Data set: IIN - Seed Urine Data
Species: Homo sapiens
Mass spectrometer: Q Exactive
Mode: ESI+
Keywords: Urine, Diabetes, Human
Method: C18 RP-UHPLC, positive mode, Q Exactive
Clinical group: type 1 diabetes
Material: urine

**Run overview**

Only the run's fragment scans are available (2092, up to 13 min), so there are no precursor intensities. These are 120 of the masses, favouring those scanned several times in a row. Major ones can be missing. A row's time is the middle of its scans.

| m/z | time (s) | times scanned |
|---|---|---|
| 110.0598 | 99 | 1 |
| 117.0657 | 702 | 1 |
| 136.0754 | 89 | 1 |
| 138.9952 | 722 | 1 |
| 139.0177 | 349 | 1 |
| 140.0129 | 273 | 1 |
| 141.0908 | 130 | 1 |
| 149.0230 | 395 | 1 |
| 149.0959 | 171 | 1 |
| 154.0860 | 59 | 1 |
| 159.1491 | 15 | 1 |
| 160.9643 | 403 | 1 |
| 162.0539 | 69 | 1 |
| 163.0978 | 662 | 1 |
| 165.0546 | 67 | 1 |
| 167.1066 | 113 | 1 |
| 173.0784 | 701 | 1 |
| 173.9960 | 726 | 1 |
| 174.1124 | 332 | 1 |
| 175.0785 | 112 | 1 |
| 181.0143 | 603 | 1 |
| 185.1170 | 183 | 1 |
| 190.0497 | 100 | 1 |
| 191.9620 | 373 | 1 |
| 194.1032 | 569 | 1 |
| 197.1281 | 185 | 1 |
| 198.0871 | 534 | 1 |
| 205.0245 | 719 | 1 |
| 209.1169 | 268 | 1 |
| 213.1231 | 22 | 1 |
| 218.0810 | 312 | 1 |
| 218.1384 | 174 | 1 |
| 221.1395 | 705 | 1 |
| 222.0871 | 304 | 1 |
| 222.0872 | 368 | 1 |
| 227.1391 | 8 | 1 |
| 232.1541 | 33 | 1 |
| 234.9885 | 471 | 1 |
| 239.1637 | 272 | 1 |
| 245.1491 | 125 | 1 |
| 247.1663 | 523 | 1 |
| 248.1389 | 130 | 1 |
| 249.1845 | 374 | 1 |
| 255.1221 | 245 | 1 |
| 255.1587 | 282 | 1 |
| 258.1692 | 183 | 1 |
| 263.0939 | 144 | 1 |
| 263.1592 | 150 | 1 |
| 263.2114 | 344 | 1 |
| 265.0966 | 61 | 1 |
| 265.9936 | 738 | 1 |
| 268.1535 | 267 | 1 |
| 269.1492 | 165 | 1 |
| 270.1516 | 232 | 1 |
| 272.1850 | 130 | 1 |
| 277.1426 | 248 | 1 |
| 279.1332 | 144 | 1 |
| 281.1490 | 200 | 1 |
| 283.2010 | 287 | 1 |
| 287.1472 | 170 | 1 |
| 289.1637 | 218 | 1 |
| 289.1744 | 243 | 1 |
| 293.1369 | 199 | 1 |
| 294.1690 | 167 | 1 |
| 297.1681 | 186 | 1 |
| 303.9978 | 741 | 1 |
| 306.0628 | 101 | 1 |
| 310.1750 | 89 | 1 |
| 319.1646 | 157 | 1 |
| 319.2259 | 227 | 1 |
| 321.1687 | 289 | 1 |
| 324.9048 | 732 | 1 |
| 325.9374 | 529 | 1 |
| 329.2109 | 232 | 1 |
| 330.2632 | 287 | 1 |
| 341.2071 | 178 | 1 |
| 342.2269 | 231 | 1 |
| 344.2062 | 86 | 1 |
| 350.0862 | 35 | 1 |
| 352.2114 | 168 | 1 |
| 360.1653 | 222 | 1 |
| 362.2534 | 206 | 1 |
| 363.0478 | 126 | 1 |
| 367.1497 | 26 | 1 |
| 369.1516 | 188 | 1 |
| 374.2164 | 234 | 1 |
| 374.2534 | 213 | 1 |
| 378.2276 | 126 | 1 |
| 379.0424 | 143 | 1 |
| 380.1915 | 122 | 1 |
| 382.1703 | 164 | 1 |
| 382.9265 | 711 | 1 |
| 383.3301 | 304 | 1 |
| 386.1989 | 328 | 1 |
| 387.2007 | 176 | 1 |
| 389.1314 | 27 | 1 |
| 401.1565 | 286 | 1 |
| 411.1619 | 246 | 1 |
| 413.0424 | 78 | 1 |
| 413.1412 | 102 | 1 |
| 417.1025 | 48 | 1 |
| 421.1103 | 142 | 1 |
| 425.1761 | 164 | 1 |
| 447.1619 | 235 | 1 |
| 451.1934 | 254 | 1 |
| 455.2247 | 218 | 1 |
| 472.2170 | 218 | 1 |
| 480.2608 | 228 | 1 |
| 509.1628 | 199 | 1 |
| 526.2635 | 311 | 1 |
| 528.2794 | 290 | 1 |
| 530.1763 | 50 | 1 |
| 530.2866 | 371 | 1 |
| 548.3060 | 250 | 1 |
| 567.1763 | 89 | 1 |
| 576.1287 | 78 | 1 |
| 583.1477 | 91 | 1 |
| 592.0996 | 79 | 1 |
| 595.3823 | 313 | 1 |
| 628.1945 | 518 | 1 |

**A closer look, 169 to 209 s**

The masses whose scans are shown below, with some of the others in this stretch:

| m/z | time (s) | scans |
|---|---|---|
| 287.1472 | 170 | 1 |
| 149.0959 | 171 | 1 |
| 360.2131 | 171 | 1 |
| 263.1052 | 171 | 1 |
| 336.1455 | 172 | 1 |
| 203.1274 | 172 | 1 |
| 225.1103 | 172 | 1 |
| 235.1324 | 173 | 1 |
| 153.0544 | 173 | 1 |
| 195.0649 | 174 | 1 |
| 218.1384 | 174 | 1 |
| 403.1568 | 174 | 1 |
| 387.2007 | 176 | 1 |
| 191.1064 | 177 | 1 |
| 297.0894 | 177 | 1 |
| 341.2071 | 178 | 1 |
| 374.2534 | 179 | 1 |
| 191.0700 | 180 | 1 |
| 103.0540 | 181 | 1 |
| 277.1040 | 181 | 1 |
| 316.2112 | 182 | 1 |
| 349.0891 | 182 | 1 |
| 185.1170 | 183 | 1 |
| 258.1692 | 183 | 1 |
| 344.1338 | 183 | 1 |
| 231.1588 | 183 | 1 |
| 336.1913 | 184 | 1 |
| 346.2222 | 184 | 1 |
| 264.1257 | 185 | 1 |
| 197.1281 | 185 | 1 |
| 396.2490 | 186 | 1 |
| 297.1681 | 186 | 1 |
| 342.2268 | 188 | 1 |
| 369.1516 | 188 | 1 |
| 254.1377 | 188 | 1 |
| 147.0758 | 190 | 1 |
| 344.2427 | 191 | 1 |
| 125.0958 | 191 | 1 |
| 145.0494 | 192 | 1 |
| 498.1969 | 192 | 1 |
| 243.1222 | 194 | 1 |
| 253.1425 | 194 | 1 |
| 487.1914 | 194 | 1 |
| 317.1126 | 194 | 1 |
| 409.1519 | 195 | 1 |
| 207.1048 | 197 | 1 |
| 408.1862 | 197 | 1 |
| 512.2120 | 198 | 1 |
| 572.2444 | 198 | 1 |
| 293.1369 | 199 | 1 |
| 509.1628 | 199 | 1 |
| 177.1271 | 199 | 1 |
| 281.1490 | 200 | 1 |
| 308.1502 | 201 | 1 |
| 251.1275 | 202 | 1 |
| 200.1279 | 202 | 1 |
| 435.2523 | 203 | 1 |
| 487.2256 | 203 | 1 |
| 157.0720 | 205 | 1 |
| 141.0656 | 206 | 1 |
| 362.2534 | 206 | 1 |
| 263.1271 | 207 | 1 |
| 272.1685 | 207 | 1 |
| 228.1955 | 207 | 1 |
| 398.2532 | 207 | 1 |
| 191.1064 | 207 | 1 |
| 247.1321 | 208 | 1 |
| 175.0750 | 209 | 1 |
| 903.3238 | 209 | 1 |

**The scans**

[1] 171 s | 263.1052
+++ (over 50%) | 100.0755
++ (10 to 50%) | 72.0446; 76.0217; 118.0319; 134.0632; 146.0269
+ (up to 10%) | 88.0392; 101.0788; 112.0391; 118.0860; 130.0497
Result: Likely formula C10H18N2O4S ([M+H]+, ion C10H19N2O4S+). Confidence 1.00. Likely class: Carboxylic acids and derivatives.
Chance of each structure for C10H18N2O4S [M+H]+:
  0.39 2-acetamido-3-(diethylcarbamoylsulfanyl)propanoic acid, CCN(CC)C(=O)SCC(NC(C)=O)C(=O)O
  0.61 none of these

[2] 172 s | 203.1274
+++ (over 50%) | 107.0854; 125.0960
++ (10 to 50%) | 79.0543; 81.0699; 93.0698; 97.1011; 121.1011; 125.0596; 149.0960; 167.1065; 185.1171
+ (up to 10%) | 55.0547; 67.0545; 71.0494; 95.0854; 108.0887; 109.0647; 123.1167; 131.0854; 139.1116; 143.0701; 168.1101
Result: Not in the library, but it fragments like 2-[(2R,5S)-5-[(2S)-2-hydroxybutyl]oxolan-2-yl]propanoic acid (CCC(O)CC1CCC(C(C)C(=O)O)O1) offset by -14.0157 = -CH2. (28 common, 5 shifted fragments) That gives C10H18O4 ([M+H]+). Most simply one CH2 fewer (demethylated form or lower homolog), position undetermined. The formula is firmer than the structure.

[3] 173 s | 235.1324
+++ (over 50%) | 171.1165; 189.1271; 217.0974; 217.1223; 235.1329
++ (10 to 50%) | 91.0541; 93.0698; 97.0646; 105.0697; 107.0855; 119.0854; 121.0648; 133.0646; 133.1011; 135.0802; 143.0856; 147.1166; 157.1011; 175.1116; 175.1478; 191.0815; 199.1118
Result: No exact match. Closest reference: Damsin, C=C1C(=O)OC2C1CCC(C)C1CCC(=O)C12C ([M+H]+ 249.1485), shifted by -14.0157 (-CH2). (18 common, 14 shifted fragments) Formula C14H18O3, [M+H]+. The scaffold is a hypothesis.

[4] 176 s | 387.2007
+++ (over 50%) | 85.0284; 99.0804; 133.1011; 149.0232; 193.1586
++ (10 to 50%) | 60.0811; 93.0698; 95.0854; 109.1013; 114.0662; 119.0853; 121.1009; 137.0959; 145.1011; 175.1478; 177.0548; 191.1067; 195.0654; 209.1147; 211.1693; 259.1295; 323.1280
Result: Likely formula C19H30O8 ([M+H]+, ion C19H31O8+). Confidence 0.93.

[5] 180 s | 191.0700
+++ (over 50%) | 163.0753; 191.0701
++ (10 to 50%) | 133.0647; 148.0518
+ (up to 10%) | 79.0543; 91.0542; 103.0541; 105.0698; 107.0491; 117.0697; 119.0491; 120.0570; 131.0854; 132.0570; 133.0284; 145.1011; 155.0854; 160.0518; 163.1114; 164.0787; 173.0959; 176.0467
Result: Composition C11H11O3+; not identified further. Confidence 1.00.

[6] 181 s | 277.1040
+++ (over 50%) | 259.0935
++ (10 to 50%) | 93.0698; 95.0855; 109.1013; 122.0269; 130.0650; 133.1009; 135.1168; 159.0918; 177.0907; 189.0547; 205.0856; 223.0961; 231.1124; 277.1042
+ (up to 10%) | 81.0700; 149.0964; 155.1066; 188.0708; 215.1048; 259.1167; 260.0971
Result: Likely formula C13H18O5 ([M+Na]+, ion C13H18NaO5+). Confidence 0.97.

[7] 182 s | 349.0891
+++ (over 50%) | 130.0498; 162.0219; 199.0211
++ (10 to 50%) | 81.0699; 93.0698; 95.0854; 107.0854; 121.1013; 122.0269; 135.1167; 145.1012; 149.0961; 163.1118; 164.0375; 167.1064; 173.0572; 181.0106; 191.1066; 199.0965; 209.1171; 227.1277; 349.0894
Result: Likely formula C15H18O8 ([M+Na]+, ion C15H18NaO8+). Confidence 0.98. Likely class: Organooxygen compounds.

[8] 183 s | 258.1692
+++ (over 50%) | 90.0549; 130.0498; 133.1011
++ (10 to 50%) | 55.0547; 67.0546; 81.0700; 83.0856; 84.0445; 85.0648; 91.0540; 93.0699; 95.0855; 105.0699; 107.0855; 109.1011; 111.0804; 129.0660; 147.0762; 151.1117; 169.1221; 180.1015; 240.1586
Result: Composition C13H24NO4+; not identified further. Confidence 0.99. Likely class: Carboxylic acids and derivatives.

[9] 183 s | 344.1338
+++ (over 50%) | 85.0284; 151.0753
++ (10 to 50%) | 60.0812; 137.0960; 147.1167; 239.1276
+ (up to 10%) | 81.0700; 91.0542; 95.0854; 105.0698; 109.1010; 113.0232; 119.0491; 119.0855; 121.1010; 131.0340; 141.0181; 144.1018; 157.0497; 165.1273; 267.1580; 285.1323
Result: Comes out with scan 7, and the two masses fit one molecule, C15H18O8, as [M+Na]+ there and [M+NH4]+ here. Tentatively 4-vinylguaiacol glucuronide, C=Cc1ccc(OC2OC(C(=O)O)C(O)C(O)C2O)c(OC)c1 or a related isomer (C15H18O8, [M+NH4]+). Confidence 0.51. Likely class: Organooxygen compounds.
Chance of each structure for C15H18O8 [M+NH4]+:
  0.22 4-vinylguaiacol glucuronide, C=Cc1ccc(OC2OC(C(=O)O)C(O)C(O)C2O)c(OC)c1
  0.78 none of these

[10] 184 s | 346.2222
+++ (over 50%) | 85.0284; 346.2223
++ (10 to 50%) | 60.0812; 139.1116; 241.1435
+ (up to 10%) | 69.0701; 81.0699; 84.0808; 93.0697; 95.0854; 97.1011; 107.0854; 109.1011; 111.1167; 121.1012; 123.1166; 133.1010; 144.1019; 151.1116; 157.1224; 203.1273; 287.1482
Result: Level 3: CAR 10:1;O2 | C17H31NO6 | [M+H]+.

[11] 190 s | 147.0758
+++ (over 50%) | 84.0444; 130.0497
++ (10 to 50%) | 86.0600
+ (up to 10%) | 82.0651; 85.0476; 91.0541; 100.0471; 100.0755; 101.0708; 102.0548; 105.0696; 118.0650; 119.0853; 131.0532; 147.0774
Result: Composition C5H11N2O3+; not identified further. Confidence 1.00. Likely class: Carboxylic acids and derivatives.

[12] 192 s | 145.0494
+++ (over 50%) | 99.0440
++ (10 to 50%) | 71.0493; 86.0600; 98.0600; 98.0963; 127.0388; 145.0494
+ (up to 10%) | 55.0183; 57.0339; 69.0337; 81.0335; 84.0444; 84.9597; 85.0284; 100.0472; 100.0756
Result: Composition C6H9O4+; not identified further. Confidence 1.00.

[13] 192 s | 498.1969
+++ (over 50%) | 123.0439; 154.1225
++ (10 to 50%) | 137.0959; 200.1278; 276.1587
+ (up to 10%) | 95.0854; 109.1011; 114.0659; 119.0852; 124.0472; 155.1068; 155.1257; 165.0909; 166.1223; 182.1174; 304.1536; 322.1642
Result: Likely formula C23H31NO11 ([M+H]+, ion C23H32NO11+). Confidence 0.97. Likely class: Organooxygen compounds.

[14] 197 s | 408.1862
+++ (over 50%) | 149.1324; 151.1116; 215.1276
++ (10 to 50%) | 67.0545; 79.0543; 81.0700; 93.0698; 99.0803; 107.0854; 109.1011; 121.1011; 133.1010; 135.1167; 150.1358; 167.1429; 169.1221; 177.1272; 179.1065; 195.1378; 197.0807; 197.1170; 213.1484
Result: Likely formula C17H26O10 ([M+NH4]+, ion C17H30NO10+). Confidence 0.97.

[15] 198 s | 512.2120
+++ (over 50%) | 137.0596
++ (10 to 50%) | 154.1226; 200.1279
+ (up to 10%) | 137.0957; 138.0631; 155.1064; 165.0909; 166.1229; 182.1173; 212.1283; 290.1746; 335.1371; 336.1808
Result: Likely formula C24H33NO11 ([M+H]+, ion C24H34NO11+). Confidence 0.95. Likely class: Organooxygen compounds.

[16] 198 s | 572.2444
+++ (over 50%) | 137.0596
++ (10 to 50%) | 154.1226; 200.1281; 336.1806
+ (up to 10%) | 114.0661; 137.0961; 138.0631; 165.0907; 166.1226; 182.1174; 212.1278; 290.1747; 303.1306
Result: Small ions: 154.1226 C9H16NO+, 137.0961 C9H13O+, 114.0661 C4H8N3O+. No confident formula. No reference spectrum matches.

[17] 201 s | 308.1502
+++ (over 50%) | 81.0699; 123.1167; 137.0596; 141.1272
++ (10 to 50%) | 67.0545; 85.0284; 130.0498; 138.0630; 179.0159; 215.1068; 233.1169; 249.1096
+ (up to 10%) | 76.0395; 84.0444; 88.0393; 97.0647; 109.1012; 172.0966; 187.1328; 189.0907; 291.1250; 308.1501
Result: Likely formula C13H25NO5S ([M+H]+, ion C13H26NO5S+). Confidence 0.89.

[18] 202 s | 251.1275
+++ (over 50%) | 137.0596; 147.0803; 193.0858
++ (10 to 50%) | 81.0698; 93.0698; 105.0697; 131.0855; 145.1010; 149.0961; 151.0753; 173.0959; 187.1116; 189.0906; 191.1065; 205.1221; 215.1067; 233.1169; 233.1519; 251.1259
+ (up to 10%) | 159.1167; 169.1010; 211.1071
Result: Level 3: related to the [M+H-H2O]+ ion of artemisinin, CC1CCC2C(C)C(=O)OC3OC4(C)CCC1C32OO4, with -CH2 (-14.0157 Da). (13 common, 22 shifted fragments) That gives C14H19O4+. The scaffold is a hypothesis.

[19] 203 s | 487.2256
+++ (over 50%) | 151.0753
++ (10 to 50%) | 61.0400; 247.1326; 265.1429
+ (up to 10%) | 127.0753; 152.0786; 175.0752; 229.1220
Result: Ranked ion formulas (unconfirmed): C26H35N2O5S+ 0.52. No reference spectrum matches.

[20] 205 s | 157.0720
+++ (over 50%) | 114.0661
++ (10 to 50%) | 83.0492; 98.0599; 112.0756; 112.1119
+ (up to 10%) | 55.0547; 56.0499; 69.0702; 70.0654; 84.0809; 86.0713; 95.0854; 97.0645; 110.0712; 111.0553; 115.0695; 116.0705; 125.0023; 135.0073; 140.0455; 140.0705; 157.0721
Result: Likely formula C5H8N4O2 ([M+H]+, ion C5H9N4O2+). Confidence 0.96.

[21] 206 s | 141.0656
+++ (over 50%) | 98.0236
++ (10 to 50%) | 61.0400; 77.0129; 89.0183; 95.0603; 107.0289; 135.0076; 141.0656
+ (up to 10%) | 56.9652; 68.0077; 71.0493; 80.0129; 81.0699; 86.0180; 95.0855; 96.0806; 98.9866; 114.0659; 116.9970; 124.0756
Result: Neutral losses: CH2O2 to 95.0603. Likely formula C6H8N2O2 ([M+H]+, ion C6H9N2O2+). Confidence 0.73.

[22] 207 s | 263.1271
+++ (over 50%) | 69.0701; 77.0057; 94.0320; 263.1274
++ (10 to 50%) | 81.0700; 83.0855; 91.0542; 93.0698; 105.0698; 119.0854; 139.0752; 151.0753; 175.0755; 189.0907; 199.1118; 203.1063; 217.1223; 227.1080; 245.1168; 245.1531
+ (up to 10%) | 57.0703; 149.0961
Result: Neutral losses: H2O to 245.1168, CH2O2 to 217.1223, C2H4O2 to 203.1063, CH2O2 + H2O to 199.1118. Composition C15H19O4+; not identified further. Confidence 1.00.

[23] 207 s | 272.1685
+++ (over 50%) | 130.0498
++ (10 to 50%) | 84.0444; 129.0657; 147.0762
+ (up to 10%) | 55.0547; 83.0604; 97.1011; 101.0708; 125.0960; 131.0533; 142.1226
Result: Likely formula C13H22N2O4 ([M+H]+, ion C13H23N2O4+). Confidence 0.87. Likely class: Carboxylic acids and derivatives. The selected precursor is its M+1 isotope peak.

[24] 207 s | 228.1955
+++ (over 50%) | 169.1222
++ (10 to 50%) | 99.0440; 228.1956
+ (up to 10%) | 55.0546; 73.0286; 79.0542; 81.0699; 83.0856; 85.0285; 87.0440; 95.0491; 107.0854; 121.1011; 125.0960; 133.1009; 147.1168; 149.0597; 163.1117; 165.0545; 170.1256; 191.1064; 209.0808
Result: Likely formula C13H26NO2 ([M]+, ion C13H26NO2+). Confidence 0.94. Likely class: Organonitrogen compounds.

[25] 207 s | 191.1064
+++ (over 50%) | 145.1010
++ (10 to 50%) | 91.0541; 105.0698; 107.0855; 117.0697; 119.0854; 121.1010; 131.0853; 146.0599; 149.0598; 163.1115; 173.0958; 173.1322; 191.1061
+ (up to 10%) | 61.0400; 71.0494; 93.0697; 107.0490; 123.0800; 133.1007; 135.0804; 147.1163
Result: Composition C12H15O2+; not identified further. Confidence 1.00.

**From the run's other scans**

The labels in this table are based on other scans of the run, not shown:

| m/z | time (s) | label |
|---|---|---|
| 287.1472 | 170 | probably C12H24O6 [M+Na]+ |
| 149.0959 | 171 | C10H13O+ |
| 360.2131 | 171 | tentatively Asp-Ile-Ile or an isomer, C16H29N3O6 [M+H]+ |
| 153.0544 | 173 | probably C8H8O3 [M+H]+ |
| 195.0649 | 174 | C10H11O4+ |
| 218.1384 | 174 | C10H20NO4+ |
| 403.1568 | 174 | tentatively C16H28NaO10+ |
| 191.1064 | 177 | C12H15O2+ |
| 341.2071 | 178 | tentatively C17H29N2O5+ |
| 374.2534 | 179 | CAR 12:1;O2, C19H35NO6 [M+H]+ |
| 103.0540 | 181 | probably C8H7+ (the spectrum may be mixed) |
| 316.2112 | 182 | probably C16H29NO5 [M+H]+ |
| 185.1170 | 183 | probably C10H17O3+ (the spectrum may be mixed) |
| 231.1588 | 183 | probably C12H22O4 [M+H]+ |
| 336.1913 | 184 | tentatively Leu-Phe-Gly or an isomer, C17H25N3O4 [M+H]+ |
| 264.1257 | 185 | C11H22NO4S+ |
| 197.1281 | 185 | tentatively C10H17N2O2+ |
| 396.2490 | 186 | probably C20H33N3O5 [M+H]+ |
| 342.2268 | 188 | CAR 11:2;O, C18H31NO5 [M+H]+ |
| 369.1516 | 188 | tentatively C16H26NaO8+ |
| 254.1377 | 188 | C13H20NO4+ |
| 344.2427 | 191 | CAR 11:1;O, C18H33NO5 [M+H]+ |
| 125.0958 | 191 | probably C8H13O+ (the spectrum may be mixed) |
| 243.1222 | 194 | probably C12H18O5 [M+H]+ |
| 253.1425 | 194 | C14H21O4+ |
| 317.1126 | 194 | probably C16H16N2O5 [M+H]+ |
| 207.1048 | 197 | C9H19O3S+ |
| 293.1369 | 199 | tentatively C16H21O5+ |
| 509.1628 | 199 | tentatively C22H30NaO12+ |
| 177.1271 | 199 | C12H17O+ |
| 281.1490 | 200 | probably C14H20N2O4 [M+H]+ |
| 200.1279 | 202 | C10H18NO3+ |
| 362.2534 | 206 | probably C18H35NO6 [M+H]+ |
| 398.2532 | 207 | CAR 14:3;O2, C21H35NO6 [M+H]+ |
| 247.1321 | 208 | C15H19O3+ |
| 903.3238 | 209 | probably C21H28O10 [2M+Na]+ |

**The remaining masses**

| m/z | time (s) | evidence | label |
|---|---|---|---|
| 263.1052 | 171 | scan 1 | probably C10H18N2O4S [M+H]+ |
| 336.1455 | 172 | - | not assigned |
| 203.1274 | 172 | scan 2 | probably C10H18O4 [M+H]+ |
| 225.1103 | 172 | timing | probably [M+Na]+ of the molecule that gives 203.1274 (C10H18O4) |
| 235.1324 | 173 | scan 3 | probably C14H18O3 [M+H]+ |
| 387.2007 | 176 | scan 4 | probably C19H30O8 [M+H]+ |
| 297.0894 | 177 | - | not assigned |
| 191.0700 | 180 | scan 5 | C11H11O3+ |
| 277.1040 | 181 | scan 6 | probably C13H18O5 [M+Na]+ |
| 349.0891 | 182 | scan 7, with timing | probably [M+Na]+ of the molecule that gives 344.1338 (tentatively 4-vinylguaiacol glucuronide or an isomer) |
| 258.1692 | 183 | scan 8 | C13H24NO4+ |
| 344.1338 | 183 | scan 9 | tentatively 4-vinylguaiacol glucuronide or an isomer, C15H18O8 [M+NH4]+ |
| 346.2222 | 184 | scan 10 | CAR 10:1;O2, C17H31NO6 [M+H]+ |
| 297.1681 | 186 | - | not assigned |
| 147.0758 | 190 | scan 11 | C5H11N2O3+ |
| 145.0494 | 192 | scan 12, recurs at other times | C6H9O4+ (perhaps background, or a peak's tail) |
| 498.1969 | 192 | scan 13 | probably C23H31NO11 [M+H]+ |
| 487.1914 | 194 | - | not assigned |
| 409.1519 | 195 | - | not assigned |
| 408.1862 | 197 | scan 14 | probably C17H26O10 [M+NH4]+ |
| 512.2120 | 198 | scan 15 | probably C24H33NO11 [M+H]+ |
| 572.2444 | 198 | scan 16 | not assigned |
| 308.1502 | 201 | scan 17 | probably C13H25NO5S [M+H]+ |
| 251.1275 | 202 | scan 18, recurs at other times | C14H19O4+ (perhaps background, or a peak's tail) |
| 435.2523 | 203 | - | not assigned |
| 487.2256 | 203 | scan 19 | not assigned |
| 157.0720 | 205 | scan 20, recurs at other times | probably C5H8N4O2 [M+H]+ (perhaps background, or a peak's tail) |
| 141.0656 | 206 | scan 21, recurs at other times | probably C6H8N2O2 [M+H]+ (perhaps background, or a peak's tail) |
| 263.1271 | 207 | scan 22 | C15H19O4+ |
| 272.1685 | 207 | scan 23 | perhaps an isotope peak of C13H23N2O4+ |
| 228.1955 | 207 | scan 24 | probably C13H26NO2 [M]+ |
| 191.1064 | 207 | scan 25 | C12H15O2+ |
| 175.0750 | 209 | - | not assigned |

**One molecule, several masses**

- At 172 s, 2 masses probably come from one molecule, C10H18O4: 203.1274 [M+H]+ and 225.1103 [M+Na]+.
- At 183 s, 2 masses probably come from one molecule, tentatively 4-vinylguaiacol glucuronide or an isomer (C15H18O8): 344.1338 [M+NH4]+ and 349.0891 [M+Na]+.